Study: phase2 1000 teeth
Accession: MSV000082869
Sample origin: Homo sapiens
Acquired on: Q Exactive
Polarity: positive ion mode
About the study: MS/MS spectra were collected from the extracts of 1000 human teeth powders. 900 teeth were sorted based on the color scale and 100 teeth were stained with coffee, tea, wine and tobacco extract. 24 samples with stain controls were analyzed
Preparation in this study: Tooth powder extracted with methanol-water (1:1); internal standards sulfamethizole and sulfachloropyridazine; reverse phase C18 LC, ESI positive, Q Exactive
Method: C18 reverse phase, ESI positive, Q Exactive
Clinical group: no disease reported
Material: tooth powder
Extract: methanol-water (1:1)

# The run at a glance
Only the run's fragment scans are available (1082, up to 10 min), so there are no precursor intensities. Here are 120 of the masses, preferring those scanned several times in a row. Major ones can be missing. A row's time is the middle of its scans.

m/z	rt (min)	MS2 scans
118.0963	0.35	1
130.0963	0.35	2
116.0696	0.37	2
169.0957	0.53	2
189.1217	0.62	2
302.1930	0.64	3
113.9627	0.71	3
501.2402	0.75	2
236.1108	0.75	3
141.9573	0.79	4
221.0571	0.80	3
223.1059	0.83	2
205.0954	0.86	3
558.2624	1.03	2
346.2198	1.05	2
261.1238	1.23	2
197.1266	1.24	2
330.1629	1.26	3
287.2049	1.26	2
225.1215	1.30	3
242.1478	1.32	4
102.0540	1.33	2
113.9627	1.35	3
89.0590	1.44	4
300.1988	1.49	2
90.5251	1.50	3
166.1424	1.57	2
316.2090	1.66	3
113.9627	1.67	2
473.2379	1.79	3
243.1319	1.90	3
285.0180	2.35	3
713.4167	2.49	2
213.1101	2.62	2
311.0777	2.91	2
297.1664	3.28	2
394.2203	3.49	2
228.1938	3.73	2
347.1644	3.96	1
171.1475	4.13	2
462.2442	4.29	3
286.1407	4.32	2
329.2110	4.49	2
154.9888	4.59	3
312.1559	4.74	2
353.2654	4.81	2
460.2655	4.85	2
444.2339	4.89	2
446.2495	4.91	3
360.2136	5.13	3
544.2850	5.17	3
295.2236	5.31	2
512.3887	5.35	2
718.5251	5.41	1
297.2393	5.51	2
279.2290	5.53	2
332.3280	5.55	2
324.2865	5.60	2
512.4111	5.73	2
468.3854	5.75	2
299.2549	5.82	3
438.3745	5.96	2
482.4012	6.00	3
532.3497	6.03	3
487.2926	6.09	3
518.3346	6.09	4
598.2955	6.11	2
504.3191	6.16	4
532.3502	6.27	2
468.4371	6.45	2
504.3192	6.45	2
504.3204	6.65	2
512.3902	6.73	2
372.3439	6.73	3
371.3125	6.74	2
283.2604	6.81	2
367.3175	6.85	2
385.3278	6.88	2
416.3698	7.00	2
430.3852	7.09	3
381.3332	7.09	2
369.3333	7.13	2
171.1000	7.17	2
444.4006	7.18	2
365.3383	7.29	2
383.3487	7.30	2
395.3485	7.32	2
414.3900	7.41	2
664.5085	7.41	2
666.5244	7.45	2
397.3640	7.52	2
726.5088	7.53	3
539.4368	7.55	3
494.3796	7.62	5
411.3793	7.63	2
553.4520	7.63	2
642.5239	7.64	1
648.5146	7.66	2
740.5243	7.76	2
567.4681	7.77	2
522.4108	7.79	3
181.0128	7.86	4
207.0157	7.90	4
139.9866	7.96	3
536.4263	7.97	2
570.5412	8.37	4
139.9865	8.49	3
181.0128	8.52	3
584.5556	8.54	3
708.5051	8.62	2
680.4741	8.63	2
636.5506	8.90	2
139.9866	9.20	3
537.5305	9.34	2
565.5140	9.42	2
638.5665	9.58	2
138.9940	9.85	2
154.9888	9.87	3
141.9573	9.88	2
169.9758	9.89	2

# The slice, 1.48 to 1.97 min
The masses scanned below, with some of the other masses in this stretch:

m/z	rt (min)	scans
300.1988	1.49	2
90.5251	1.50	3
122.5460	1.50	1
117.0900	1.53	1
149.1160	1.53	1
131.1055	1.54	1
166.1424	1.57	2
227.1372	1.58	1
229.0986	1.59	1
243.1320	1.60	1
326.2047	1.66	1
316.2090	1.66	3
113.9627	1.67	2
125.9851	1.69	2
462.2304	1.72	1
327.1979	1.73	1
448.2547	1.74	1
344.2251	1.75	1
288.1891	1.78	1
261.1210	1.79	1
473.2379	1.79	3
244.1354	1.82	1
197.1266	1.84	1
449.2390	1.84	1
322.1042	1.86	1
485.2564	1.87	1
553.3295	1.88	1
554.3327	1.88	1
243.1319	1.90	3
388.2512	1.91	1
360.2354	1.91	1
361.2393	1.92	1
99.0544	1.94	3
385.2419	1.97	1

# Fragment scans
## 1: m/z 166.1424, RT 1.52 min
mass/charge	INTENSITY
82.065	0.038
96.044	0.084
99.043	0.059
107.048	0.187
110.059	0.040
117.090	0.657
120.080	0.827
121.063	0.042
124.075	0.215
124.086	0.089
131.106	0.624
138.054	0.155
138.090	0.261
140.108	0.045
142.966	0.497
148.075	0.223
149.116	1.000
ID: C7H20NO3+; most likely C7H16O3 as [M+NH4]+. No structure assigned.

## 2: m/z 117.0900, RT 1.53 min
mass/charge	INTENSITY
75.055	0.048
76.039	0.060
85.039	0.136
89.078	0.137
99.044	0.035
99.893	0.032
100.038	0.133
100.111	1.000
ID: Best ion formula, uncertain: C6H13O2+. A better scan would help confirm this. Much of the strong signal is not assigned to this ion.

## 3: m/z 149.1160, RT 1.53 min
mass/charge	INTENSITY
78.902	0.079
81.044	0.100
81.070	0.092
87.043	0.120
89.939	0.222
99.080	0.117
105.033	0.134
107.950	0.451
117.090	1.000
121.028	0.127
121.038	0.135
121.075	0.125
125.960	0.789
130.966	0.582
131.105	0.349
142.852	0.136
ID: Elutes with scan 1, and together they fit one molecule, C7H16O3, as [M+NH4]+ there and [M+H]+ here. So this ion is probably C7H17O3+.

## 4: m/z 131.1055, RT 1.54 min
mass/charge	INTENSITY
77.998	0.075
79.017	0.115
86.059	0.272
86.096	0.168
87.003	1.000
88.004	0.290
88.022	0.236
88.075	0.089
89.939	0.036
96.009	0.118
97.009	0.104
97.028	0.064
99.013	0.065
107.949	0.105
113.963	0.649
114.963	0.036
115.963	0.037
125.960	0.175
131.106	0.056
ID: Small ions: 88.075 C4H10NO+, 86.096 C5H12N+, 86.059 C4H8NO+. Commonly read as 86.096 (leucine or isoleucine immonium), though other structures fit.

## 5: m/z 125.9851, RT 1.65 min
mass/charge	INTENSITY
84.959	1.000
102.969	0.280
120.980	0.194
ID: Likely calcium adduct ion: CaC3H4NO2+.

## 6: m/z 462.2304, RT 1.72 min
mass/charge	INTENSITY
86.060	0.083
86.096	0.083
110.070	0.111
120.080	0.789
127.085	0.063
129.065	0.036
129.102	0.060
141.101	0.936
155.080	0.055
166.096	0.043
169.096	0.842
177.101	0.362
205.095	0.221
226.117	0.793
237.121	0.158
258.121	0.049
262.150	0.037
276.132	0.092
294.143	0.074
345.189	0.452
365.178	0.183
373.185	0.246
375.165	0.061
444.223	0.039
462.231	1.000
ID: Tentative formulas, best first: C22H32N5O6+ 0.71. Top candidate: [M+H]+ of C22H31N5O6. Under C22H32N5O6+: assigned ions: 373.185 C19H25N4O4+, 365.178 C17H25N4O5+, 345.189 C18H25N4O3+, 294.143 C14H20N3O4+, 276.132 C14H18N3O3+, 258.121 C14H16N3O2+, 237.121 C12H17N2O3+, 226.117 C10H16N3O3+, 205.095 C11H13N2O2+, 177.101 C10H13N2O+, 169.096 C8H13N2O2+, 166.096 C8H12N3O+, 155.080 C7H11N2O2+, 141.101 C7H13N2O+, 129.102 C6H13N2O+, 127.085 C6H11N2O+, 120.080 C8H10N+, 110.070 C5H8N3+, 86.096 C5H12N+, 86.060 C4H8NO+.

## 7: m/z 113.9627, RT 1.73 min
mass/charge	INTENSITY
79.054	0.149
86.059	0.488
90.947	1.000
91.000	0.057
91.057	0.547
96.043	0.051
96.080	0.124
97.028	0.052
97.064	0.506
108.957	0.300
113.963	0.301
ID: Unassigned.

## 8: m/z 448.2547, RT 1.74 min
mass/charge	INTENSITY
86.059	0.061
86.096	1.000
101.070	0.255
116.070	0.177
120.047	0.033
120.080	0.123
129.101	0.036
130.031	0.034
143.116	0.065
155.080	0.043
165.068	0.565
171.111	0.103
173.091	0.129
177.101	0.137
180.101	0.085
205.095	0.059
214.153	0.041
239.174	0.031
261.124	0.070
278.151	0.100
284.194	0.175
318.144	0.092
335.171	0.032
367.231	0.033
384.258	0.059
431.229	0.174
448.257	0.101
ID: C19H38N5O5S+; most likely C19H37N5O5S as [M+H]+. No structure assigned.
Assigned peaks: 86.059: C4H8NO+; 86.096: C5H12N+; 101.070: C4H9N2O+; 116.070: C5H10NO2+; 120.080: C8H10N+; 143.116: C7H15N2O+; 155.080: C7H11N2O2+; 171.111: C8H15N2O2+; 173.091: C7H13N2O3+; 177.101: C10H13N2O+; 180.101: C10H14NO2+; 205.095: C11H13N2O2+; 214.153: C10H20N3O2+; 261.124: C11H21N2O3S+; 278.151: C11H24N3O3S+; 284.194: C14H26N3O3+; 384.258: C18H34N5O4+ loss of CH4OS; 431.229: C19H35N4O5S+ loss of NH3; 448.257: precursor

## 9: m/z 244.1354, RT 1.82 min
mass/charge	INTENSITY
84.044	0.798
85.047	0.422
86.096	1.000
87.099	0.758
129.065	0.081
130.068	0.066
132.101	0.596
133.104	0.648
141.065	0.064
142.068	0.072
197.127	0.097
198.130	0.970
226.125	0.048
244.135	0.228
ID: Best ion formula, uncertain: C11H19N2O4+. What was isolated is the M+1 isotope of that ion.

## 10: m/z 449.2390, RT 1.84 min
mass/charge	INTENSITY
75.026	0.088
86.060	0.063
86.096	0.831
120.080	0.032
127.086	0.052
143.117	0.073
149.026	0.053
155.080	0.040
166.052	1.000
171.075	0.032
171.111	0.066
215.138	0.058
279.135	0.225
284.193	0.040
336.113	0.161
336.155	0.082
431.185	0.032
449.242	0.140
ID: C19H37N4O6S+; most likely C19H36N4O6S as [M+H]+. No structure assigned. Class: Polypeptides.
Candidates for C19H36N4O6S [M+H]+, with the chance of each: CC(C)CC(N)C(=O)NCC(=O)NC(CC(C)C)C(=O)NC(CCS(C)=O)C(=O)O (in silico) 8%; CCC(C)C(N)C(=O)NCC(=O)NC(CC(C)C)C(=O)NC(CCS(C)=O)C(=O)O (in silico) 3%; something else 89%
Assigned peaks: 75.026: C3H7S+; 86.060: C4H8NO+; 86.096: C5H12N+; 127.086: C6H11N2O+; 143.117: C7H15N2O+; 149.026: C5H9O3S+; 166.052: C5H12NO3S+; 171.111: C8H15N2O2+; 215.138: C10H19N2O3+; 279.135: C11H23N2O4S+; 336.155: C13H26N3O5S+; 449.242: precursor

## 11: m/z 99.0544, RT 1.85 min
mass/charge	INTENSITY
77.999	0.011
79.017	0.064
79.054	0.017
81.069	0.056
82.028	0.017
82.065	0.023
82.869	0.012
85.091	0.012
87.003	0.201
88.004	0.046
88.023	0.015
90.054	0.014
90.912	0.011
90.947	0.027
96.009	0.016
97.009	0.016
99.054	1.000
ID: Ion formula C4H7N2O+; adduct and structure open. A better scan would help confirm this.

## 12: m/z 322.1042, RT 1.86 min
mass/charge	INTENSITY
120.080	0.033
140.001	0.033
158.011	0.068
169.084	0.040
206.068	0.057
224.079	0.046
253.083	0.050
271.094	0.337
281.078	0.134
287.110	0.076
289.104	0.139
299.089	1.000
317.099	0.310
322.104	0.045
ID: Likely metal adduct ion.

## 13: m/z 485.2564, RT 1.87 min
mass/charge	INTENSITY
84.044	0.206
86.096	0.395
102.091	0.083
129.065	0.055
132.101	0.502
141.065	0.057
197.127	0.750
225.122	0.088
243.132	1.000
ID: Best ion formula, uncertain: C22H37N4O8+. Class: Carboxylic acids and derivatives.
Assigned peaks: 84.044: C4H6NO+; 86.096: C5H12N+; 102.091: C5H12NO+; 129.065: C5H9N2O2+; 132.101: C6H14NO2+; 141.065: C6H9N2O2+; 197.127: C10H17N2O2+; 225.122: C11H17N2O3+; 243.132: C11H19N2O4+

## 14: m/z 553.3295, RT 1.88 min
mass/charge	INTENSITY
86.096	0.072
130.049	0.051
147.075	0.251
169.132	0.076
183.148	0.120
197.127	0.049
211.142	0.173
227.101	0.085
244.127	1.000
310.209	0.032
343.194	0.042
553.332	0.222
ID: [M+H]+ of C26H44N6O7; a weak lead is CC(C)CC(N)C(=O)N1CCCC1C(=O)NC(C(=O)N1CCCC1C(=O)NC(CCC(N)=O)C(=O)O)C(C)C or something close to it.
Assigned peaks: 86.096: C5H12N+; 130.049: C5H8NO3+; 147.075: C5H11N2O3+; 169.132: C9H17N2O+; 183.148: C10H19N2O+; 197.127: C10H17N2O2+; 211.142: C11H19N2O2+; 227.101: C10H15N2O4+; 244.127: C10H18N3O4+; 343.194: C15H27N4O5+; 553.332: precursor

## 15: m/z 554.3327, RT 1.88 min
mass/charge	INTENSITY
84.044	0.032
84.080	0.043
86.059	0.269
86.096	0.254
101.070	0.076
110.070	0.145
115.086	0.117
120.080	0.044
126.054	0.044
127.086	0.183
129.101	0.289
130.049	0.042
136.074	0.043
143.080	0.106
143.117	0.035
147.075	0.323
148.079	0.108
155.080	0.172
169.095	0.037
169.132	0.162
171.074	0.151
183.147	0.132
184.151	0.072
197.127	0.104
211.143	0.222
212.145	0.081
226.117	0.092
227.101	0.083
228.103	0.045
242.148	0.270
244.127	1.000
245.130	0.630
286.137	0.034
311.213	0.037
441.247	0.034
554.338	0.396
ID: Best ion formula, uncertain: C26H45N6O7+. What was isolated is the M+1 isotope of that ion.

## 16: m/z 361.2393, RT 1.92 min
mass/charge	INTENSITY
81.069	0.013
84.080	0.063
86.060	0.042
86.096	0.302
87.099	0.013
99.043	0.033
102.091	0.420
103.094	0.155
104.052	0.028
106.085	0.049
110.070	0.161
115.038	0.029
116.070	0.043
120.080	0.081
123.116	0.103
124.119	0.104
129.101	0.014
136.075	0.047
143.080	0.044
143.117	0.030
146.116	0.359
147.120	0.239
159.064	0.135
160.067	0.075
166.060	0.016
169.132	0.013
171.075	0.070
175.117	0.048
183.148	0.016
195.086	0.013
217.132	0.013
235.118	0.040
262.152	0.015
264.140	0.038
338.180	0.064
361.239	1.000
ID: C18H34NO6+; most likely C18H33NO6 as [M+H]+. No structure assigned. What was isolated is the M+1 isotope of that ion.

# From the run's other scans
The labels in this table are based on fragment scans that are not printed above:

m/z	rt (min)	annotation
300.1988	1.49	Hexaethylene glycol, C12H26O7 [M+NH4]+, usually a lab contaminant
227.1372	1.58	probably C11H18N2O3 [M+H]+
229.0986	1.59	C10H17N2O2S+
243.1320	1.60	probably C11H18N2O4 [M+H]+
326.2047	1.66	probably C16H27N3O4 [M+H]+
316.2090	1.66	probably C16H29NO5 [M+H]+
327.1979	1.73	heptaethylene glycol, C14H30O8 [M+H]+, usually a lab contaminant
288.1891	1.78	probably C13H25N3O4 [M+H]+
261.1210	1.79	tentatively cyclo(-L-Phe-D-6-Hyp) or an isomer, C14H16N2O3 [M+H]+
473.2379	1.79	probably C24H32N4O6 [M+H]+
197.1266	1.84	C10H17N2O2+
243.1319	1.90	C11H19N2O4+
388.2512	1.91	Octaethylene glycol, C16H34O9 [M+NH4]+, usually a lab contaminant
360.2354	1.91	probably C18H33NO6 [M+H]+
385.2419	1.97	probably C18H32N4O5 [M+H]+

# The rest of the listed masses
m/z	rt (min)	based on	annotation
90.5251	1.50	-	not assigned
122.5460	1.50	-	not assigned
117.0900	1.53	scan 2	tentatively C6H13O2+ (the spectrum may be mixed)
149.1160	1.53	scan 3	probably C7H16O3 [M+H]+
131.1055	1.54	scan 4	not assigned
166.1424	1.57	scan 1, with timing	probably [M+NH4]+ of the molecule that gives 149.1160 (C7H16O3)
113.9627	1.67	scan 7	not assigned
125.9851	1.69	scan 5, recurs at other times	probably a calcium adduct ion (perhaps background, or a peak's tail)
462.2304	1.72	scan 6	not assigned
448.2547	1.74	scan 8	probably C19H37N5O5S [M+H]+
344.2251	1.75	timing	probably [M+NH4]+ of the molecule that gives 327.1979 (heptaethylene glycol), usually a lab contaminant
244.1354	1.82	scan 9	perhaps an isotope peak of C11H19N2O4+
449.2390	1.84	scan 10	probably C19H36N4O6S [M+H]+
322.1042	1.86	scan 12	probably a metal adduct ion
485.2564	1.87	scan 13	tentatively C22H37N4O8+
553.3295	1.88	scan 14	tentatively CC(C)CC(N)C(=O)N1CCCC1C(=O)NC(C(=O)N1CCCC1C(=O)NC(CCC(N)=O)C(=O)O)C(C)C or an isomer, C26H44N6O7 [M+H]+
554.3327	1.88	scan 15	perhaps an isotope peak of C26H45N6O7+
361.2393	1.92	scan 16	perhaps an isotope peak of C18H34NO6+
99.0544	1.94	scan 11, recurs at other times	probably C4H7N2O+ (perhaps background, or a peak's tail)

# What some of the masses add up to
- At 1.53 min, 2 masses probably come from one molecule, C7H16O3: 149.1160 [M+H]+ and 166.1424 [M+NH4]+.
- At 1.73 min, 2 masses probably come from one molecule, heptaethylene glycol (C14H30O8), usually a lab contaminant: 327.1979 [M+H]+ and 344.2251 [M+NH4]+.